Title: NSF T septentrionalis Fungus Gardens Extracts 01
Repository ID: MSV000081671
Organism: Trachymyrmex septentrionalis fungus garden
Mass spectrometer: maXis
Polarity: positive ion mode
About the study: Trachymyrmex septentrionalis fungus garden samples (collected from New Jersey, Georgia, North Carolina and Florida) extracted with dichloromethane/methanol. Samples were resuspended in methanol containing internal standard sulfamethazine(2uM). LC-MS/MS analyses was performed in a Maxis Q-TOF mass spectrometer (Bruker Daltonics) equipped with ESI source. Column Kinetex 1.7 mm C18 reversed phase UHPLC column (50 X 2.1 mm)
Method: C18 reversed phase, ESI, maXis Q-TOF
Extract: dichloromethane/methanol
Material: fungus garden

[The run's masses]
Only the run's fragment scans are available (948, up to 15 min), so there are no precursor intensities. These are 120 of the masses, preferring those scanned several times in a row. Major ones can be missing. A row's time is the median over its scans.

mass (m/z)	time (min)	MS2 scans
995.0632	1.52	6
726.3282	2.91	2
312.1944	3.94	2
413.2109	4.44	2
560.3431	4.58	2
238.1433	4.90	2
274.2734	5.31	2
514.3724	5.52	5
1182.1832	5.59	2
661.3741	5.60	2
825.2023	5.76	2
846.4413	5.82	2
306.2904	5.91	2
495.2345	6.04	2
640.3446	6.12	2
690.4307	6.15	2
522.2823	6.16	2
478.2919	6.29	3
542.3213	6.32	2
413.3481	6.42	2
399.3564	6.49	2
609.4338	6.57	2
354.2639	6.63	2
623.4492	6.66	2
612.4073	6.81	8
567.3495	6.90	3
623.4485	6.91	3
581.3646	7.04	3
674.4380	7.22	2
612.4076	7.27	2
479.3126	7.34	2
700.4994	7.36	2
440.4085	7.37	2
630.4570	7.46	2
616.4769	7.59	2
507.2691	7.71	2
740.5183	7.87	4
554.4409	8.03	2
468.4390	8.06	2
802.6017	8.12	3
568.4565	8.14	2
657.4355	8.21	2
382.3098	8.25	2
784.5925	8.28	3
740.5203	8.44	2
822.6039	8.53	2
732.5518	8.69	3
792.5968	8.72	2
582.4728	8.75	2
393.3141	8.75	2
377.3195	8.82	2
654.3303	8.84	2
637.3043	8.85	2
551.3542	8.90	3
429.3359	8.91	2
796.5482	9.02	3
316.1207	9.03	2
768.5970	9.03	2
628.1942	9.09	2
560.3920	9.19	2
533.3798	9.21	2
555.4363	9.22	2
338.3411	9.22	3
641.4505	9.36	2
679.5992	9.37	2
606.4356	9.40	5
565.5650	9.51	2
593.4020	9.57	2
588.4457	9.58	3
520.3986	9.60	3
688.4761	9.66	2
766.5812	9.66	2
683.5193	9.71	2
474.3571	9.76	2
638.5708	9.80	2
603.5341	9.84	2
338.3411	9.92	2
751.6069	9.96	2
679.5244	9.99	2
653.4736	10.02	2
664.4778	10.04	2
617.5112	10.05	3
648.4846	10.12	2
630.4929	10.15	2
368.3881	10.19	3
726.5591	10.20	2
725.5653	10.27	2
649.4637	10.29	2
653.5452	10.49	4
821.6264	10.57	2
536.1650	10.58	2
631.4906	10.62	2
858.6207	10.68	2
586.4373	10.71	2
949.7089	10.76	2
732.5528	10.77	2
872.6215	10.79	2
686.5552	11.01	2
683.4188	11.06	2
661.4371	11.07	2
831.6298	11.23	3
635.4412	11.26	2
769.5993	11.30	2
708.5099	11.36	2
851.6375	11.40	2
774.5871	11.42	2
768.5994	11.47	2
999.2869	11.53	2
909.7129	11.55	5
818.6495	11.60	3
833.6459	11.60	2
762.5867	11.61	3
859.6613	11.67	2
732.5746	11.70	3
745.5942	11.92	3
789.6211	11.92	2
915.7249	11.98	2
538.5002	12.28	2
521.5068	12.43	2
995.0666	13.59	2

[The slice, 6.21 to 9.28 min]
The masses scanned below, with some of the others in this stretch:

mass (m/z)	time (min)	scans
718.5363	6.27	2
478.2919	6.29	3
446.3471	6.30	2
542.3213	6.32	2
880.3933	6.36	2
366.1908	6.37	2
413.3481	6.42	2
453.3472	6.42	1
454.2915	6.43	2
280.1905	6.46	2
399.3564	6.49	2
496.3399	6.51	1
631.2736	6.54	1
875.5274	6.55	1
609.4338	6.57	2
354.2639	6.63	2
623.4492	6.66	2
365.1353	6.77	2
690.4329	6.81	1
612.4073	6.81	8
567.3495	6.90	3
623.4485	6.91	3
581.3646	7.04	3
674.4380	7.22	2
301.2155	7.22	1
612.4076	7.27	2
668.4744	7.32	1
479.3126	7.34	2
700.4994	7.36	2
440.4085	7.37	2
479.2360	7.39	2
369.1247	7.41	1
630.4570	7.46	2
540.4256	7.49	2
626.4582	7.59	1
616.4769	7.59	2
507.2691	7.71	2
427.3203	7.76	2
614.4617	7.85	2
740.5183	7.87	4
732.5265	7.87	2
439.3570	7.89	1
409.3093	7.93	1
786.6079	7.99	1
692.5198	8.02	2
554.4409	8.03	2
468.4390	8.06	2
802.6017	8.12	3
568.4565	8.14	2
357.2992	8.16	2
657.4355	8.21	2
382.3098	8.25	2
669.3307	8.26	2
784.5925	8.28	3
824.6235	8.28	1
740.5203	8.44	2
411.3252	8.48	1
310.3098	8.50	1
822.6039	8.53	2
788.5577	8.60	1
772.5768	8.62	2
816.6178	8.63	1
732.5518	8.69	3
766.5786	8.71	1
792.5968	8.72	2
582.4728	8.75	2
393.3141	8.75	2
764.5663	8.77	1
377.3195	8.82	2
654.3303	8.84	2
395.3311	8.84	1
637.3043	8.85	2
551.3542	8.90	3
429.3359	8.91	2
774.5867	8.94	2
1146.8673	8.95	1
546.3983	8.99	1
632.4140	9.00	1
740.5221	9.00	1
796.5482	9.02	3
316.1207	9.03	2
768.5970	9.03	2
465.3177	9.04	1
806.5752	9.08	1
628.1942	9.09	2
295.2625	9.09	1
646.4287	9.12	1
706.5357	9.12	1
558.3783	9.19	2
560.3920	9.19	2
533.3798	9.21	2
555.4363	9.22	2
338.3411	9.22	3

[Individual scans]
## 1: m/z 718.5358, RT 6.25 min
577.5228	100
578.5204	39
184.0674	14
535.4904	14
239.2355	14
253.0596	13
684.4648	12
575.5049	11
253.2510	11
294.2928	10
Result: Ion formula C39H77NO8P+; adduct and structure open.

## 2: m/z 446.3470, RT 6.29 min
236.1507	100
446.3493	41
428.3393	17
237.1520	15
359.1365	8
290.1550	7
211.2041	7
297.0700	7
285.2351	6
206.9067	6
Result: Unknown.

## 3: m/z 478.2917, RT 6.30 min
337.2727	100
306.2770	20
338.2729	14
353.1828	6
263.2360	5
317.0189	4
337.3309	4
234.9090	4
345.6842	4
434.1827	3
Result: Fragments are those of a lysophosphatidylethanolamine. Mass fits LPE 18:2, C23H44NO7P, as [M+H]+. Double-bond position and branching are not determined.
Annotated peaks:
  263.2360: C18H31O+
  337.2727: C21H37O3+

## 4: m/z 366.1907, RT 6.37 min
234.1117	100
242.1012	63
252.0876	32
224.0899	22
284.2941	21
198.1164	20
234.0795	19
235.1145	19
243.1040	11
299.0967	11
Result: Ion C19H28NO6+, likely [M+H]+ of C19H27NO6; structure open.
Annotated peaks:
  234.1117: C13H16NO3+
  242.1012: C11H16NO5+
  252.0876: C12H14NO5+
Structure candidates for C19H27NO6 [M+H]+, most likely first:
  Harzianic acid, CCCC=CC=CC(O)=C1C(=O)C(CC(O)(C(=O)O)C(C)C)N(C)C1=O, p=15%
  other, p=85%

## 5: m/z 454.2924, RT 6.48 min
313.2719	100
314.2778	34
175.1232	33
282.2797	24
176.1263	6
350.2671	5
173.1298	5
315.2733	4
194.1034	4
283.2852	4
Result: [M+H]+ of LPE 16:0, C21H44NO7P (rule-based lipid annotation).
Annotated peaks:
  282.2797: C18H36NO+
  350.2671: C21H36NO3+

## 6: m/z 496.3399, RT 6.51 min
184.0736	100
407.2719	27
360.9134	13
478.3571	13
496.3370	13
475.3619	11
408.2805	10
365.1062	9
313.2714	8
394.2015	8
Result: Ion formula C24H51NO7P+; adduct and structure open. Class: Glycerophospholipids.
Annotated peaks:
  184.0736: C5H15NO4P+
  407.2719: C24H40O3P+
  496.3370: C24H51NO7P+ (precursor)

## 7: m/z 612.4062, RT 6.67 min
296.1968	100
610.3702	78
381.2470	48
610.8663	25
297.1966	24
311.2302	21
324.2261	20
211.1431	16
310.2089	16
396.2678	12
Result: Tentative composition C29H54N7O7+. This scan alone may not settle the call.
Annotated peaks:
  211.1431: C11H19N2O2+
  296.1968: C15H26N3O3+
  297.1966: C19H25N2O+
  310.2089: C11H28N5O5+
  311.2302: C15H29N5O2+•

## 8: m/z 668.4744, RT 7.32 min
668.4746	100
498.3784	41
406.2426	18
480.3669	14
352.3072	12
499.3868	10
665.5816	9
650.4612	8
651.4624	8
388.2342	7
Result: Not annotated.

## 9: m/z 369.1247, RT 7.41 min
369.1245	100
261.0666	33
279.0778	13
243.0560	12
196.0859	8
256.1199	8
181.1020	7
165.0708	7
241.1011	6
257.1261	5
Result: Ion C21H22O4P+, likely [M+H]+ of C21H21O4P; structure open.
Annotated peaks:
  241.1011: C19H13+
  261.0666: C14H14O3P+
  279.0778: C14H16O4P+ (loss of C7H6)
  369.1245: C21H22O4P+ (precursor)
Structure candidates for C21H21O4P [M+H]+, most likely first:
  Tris(4-methylphenyl) phosphate, Cc1ccc(OP(=O)(Oc2ccc(C)cc2)Oc2ccc(C)cc2)cc1, p=23%
  Tri-o-tolyl phosphate, Cc1ccccc1OP(=O)(Oc1ccccc1C)Oc1ccccc1C, p=13%
  Tri-m-Tolyl Phosphate, Cc1cccc(OP(=O)(Oc2cccc(C)c2)Oc2cccc(C)c2)c1, p=12%
  other, p=52%

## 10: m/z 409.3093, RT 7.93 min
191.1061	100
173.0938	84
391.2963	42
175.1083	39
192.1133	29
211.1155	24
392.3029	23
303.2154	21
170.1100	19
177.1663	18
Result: Tentative composition C28H41O2+. Some main peaks are unassigned, so the spectrum may be mixed.

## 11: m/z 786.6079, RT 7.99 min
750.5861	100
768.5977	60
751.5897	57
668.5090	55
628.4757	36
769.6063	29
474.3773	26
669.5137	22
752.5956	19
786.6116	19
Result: Precursor loses H2O to 768.5977, 2 H2O to 750.5861.

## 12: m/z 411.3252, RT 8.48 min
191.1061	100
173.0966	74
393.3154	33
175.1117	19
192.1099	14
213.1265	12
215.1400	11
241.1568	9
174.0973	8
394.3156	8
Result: Ion formula C28H43O2+; adduct and structure open.
Annotated peaks:
  173.0966: C12H13O+
  175.1117: C12H15O+
  191.1061: C12H15O2+
  213.1265: C15H17O+
  393.3154: C28H41O+ (loss of H2O)

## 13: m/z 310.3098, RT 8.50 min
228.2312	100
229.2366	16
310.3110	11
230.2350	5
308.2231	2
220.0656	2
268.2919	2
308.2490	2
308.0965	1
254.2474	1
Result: Ion C20H40NO+, likely [M+H]+ of C20H39NO; structure open.
Annotated peaks:
  228.2312: C14H30NO+ (loss of C6H10)
  310.3110: C20H40NO+ (precursor)
Structure candidates for C20H39NO [M+H]+, most likely first:
  N-cyclohexyltetradecanamide, CCCCCCCCCCCCCC(=O)NC1CCCCC1, p=46%
  other, p=54%

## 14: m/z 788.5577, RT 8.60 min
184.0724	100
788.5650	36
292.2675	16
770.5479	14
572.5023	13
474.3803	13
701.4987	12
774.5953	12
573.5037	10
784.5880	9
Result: [M+H]+ of PC O-38:8, C46H78NO7P (rule-based lipid annotation).
Annotated peaks:
  184.0724: C5H15NO4P+
  572.5023: C37H66NO3+
  573.5037: C41H65O+
  770.5479: C46H77NO6P+ (loss of H2O)
  788.5650: C46H79NO7P+ (precursor)

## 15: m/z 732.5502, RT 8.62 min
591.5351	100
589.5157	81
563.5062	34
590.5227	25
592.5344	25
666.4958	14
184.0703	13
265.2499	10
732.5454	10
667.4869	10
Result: Tentative composition C40H79NO8P+. Class: Glycerophospholipids.
Annotated peaks:
  563.5062: C39H65NO+•
  589.5157: C38H69O4+
  591.5351: C38H71O4+
  666.4958: C39H71O6P+•
  732.5454: C40H79NO8P+ (precursor)

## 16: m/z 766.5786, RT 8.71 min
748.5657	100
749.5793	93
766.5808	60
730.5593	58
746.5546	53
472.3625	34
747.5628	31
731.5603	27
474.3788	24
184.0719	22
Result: Precursor loses H2O to 748.5657, 2 H2O to 730.5593.

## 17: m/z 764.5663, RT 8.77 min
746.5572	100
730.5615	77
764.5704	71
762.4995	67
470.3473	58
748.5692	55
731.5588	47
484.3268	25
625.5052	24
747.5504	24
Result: Precursor loses H2O to 746.5572.

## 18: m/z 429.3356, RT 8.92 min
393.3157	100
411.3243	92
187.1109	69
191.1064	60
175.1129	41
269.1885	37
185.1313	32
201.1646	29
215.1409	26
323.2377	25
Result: Ion C28H45O3+, likely [M+H]+ of C28H44O3; structure open.
Annotated peaks:
  185.1313: C14H17+
  187.1109: C13H15O+
  191.1064: C12H15O2+
  201.1646: C15H21+
  269.1885: C19H25O+
  393.3157: C28H41O+ (loss of 2 H2O)
  411.3243: C28H43O2+ (loss of H2O)

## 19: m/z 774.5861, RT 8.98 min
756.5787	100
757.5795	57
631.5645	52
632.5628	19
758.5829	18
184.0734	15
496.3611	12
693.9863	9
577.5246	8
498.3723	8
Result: Tentative composition C44H81NNaO8+. This ion alone may not settle the call.
Annotated peaks:
  632.5628: C40H74NO4+
  757.5795: C44H80NNaO7+•

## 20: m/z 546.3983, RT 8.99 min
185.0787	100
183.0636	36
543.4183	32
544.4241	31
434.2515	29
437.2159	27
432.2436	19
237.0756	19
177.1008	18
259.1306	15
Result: Tentative composition C29H56NO8+. This ion alone may not settle the call. Some main peaks are unassigned, so the spectrum may be mixed.

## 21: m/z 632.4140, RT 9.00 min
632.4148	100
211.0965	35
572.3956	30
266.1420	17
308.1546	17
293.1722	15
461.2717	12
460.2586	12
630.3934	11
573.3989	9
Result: Tentative composition C36H58NO8+. This scan alone may not settle the call.

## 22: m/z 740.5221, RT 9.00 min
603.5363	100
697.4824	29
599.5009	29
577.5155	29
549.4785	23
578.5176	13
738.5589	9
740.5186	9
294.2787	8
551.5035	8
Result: Tentative composition C41H75NO8P+. Class: Glycerophospholipids.
Annotated peaks:
  294.2787: C19H36NO+
  551.5035: C35H67O4+
  599.5009: C39H67O4+
  603.5363: C39H71O4+
  697.4824: C39H70O8P+ (loss of C2H5N)
  740.5186: C41H75NO8P+ (precursor)

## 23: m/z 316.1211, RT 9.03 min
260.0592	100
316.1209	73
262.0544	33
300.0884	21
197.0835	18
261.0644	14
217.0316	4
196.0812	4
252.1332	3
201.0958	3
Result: Likely Bumetrizole, Cc1cc(-n2nc3ccc(Cl)cc3n2)c(O)c(C(C)(C)C)c1 (C17H18ClN3O, [M+H]+). Class: Azoles.
Annotated peaks:
  197.0835: C10H14ClN2+
  260.0592: C13H11ClN3O+ (piece *c1cc(C)cc(-n2nc3ccc(Cl)cc3n2)c1O)
  300.0884: C16H15ClN3O+ (loss of CH4)
  316.1209: C17H19ClN3O+ (precursor)
Structure candidates for C17H18ClN3O [M+H]+, most likely first:
  Bumetrizole, Cc1cc(-n2nc3ccc(Cl)cc3n2)c(O)c(C(C)(C)C)c1, p=85%
  other, p=15%

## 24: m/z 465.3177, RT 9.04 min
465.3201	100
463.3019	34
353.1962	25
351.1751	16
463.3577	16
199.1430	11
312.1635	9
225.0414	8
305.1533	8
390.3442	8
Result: Tentative composition C25H46NaO6+. This scan alone may not settle the call.

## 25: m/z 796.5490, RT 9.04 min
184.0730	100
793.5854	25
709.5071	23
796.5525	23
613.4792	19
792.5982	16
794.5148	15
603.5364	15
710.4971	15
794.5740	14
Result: Probably PC 36:5;O, C44H78NO9P, as [M+H]+.
Annotated peaks:
  184.0730: C5H15NO4P+
  796.5525: C44H79NO9P+ (precursor)

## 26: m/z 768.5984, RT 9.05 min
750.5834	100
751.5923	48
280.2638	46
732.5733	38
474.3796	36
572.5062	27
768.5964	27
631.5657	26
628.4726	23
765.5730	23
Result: Tentative composition C44H82NO9+.

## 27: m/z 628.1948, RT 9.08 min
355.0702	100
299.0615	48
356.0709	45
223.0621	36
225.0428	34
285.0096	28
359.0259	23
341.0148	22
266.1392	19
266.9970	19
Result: Likely siloxane background ion.

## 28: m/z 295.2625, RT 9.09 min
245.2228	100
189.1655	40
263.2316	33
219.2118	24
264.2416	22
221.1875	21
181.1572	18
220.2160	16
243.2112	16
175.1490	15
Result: Ion formula C19H35O2+; adduct and structure open. This scan alone may not settle the call. Some main peaks are unassigned, so the spectrum may be mixed.

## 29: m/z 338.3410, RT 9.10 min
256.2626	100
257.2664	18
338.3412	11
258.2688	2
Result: [M+H]+ of C22H43NO; probably N-cyclohexylhexadecanamide, CCCCCCCCCCCCCCCC(=O)NC1CCCCC1 or a near isomer. Class: Fatty Acyls.
Annotated peaks:
  256.2626: C16H34NO+ (loss of C6H10)
  338.3412: C22H44NO+ (precursor)

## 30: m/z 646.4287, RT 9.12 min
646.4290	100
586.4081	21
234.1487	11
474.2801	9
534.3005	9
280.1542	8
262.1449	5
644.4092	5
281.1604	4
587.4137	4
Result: Tentative composition C35H61NNaO8+. This scan alone may not settle the call.
Annotated peaks:
  234.1487: C14H20NO2+
  280.1542: C15H22NO4+
  281.1604: C12H25O7+
  474.2801: C25H41NNaO6+
  586.4081: C33H57NNaO6+ (loss of C2H4O2)
  646.4290: C35H61NNaO8+ (precursor)

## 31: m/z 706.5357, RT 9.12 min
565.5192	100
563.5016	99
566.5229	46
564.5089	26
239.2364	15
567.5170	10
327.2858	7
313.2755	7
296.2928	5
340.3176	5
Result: phosphatidylethanolamine; PE 33:0; C38H76NO8P; [M+H]+. Only the total of carbons and double bonds is known.
Annotated peaks:
  239.2364: C16H31O+
  563.5016: C36H67O4+
  564.5089: C32H71NO4P+
  565.5192: C36H69O4+

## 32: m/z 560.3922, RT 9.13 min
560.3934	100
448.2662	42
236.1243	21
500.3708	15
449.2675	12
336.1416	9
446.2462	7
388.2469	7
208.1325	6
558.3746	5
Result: Ion C31H55NNaO6+, likely [M+Na]+ of C31H55NO6; structure open. This scan alone may not settle the call.
Annotated peaks:
  208.1325: C12H18NO2+
  336.1416: C15H23NNaO6+
  388.2469: C21H35NNaO4+
  448.2662: C23H39NNaO6+
  500.3708: C29H51NNaO4+ (loss of C2H4O2)
  560.3934: C31H55NNaO6+ (precursor)

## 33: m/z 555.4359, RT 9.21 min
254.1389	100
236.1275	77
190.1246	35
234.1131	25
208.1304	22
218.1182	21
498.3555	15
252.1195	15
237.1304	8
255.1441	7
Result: Appears at about the same time as scan 32, and the two masses fit one molecule, C31H55NO6, as [M+Na]+ there and [M+NH4]+ here. So this ion is probably C31H59N2O6+.
Annotated peaks:
  218.1182: C13H16NO2+
  234.1131: C13H16NO3+
  236.1275: C13H18NO3+
  254.1389: C13H20NO4+

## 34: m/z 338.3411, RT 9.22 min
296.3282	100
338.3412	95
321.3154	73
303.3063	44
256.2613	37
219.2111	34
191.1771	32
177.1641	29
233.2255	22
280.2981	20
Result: Ion formula C22H44NO+; adduct and structure open. This scan alone may not settle the call.

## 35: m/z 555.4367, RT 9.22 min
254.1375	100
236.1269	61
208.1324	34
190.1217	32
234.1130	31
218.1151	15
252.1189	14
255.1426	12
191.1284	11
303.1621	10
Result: Elutes with scan 32, and the two masses fit one molecule, C31H55NO6, as [M+Na]+ there and [M+NH4]+ here. That would make the ion C31H59N2O6+.
Annotated peaks:
  190.1217: C12H16NO+
  191.1284: C9H19O4+
  208.1324: C12H18NO2+
  234.1130: C13H16NO3+
  236.1269: C13H18NO3+
  254.1375: C13H20NO4+

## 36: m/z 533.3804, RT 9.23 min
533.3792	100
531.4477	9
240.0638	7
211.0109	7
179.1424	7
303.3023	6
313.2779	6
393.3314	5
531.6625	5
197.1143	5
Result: Tentative composition C30H54NaO6+. This ion alone may not settle the call.

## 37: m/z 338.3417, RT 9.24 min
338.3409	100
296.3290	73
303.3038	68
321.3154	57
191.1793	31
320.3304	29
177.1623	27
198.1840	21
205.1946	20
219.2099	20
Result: Ion formula C22H44NO+; adduct and structure open. This scan alone may not settle the call.

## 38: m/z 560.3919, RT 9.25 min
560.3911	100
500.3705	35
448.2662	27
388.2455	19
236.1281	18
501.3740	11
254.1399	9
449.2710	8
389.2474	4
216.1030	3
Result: Ion C31H55NNaO6+, likely [M+Na]+ of C31H55NO6; structure open.
Annotated peaks:
  236.1281: C13H18NO3+
  388.2455: C21H35NNaO4+
  448.2662: C23H39NNaO6+
  500.3705: C29H51NNaO4+ (loss of C2H4O2)
  560.3911: C31H55NNaO6+ (precursor)

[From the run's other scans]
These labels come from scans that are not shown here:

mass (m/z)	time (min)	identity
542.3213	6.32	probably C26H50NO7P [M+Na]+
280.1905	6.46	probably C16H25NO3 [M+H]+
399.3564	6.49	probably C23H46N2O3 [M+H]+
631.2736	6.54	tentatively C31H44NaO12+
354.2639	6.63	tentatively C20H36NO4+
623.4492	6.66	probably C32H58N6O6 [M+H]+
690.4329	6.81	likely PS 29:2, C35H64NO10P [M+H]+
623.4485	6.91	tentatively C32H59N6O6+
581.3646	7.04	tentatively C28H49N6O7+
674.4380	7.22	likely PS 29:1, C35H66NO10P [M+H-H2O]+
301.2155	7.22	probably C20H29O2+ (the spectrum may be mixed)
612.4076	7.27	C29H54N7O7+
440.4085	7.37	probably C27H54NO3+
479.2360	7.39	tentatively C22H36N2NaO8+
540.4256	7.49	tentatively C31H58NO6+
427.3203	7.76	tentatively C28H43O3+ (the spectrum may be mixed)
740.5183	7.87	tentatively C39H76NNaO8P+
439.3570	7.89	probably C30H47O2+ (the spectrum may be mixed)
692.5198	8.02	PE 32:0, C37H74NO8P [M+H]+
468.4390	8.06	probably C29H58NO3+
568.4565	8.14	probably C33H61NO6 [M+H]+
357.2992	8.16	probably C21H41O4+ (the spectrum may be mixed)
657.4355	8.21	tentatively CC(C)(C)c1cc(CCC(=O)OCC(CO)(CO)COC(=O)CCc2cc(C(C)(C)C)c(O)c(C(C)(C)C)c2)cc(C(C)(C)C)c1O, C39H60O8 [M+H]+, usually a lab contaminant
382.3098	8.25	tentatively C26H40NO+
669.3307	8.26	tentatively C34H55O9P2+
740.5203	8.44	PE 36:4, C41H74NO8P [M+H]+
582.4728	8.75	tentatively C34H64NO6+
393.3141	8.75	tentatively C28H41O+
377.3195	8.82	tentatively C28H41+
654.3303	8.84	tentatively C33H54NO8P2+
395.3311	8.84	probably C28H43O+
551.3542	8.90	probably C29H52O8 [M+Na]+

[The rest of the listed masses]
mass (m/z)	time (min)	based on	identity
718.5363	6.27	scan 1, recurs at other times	probably C39H77NO8P+ (perhaps background, or a peak's tail)
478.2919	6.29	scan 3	LPE 18:2, C23H44NO7P [M+H]+
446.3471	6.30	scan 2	unassigned
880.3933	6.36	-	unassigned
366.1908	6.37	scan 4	probably C19H27NO6 [M+H]+
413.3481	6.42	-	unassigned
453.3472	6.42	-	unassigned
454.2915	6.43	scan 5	LPE 16:0, C21H44NO7P [M+H]+
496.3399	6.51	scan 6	C24H51NO7P+
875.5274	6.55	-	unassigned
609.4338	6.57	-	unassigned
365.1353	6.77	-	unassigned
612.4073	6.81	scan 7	tentatively C29H54N7O7+
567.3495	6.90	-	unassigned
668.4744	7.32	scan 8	unassigned
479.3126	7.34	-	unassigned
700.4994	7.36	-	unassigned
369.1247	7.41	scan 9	probably C21H21O4P [M+H]+
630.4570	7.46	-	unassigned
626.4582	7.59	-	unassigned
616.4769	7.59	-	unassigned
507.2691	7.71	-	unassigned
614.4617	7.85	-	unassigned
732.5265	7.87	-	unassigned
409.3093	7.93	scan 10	tentatively C28H41O2+ (the spectrum may be mixed)
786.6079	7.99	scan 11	unassigned
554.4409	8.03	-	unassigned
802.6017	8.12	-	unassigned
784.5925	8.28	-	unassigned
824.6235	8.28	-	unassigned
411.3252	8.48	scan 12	C28H43O2+
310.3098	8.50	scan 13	probably C20H39NO [M+H]+
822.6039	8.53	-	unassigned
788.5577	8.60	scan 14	PC O-38:8, C46H78NO7P [M+H]+
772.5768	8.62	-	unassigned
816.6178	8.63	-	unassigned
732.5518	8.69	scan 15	tentatively C40H79NO8P+
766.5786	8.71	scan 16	unassigned
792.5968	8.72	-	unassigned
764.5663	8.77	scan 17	unassigned
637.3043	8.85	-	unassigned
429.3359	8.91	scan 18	probably C28H44O3 [M+H]+
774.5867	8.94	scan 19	tentatively C44H81NNaO8+
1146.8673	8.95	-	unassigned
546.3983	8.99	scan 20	tentatively C29H56NO8+ (the spectrum may be mixed)
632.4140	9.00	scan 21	tentatively C36H58NO8+
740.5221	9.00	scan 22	tentatively C41H75NO8P+
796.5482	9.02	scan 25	likely PC 36:5;O, C44H78NO9P [M+H]+
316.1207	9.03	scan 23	likely Bumetrizole, C17H18ClN3O [M+H]+, usually a lab contaminant
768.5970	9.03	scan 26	tentatively C44H82NO9+
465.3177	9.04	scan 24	tentatively C25H46NaO6+
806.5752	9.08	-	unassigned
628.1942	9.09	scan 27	probably a siloxane background ion
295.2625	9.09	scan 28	probably C19H35O2+ (the spectrum may be mixed)
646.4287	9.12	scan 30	tentatively C35H61NNaO8+
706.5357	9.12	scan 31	PE 33:0, C38H76NO8P [M+H]+
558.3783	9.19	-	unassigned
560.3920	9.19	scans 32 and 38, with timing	probably [M+Na]+ of the molecule that gives 555.4363 (C31H55NO6)
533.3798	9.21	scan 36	tentatively C30H54NaO6+
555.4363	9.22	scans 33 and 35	probably C31H55NO6 [M+NH4]+
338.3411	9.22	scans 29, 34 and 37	likely N-cyclohexylhexadecanamide or an isomer, C22H43NO [M+H]+, usually a lab contaminant

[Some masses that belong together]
- At 9.22 min, 2 masses probably come from one molecule, C31H55NO6: 555.4363 [M+NH4]+ and 560.3920 [M+Na]+.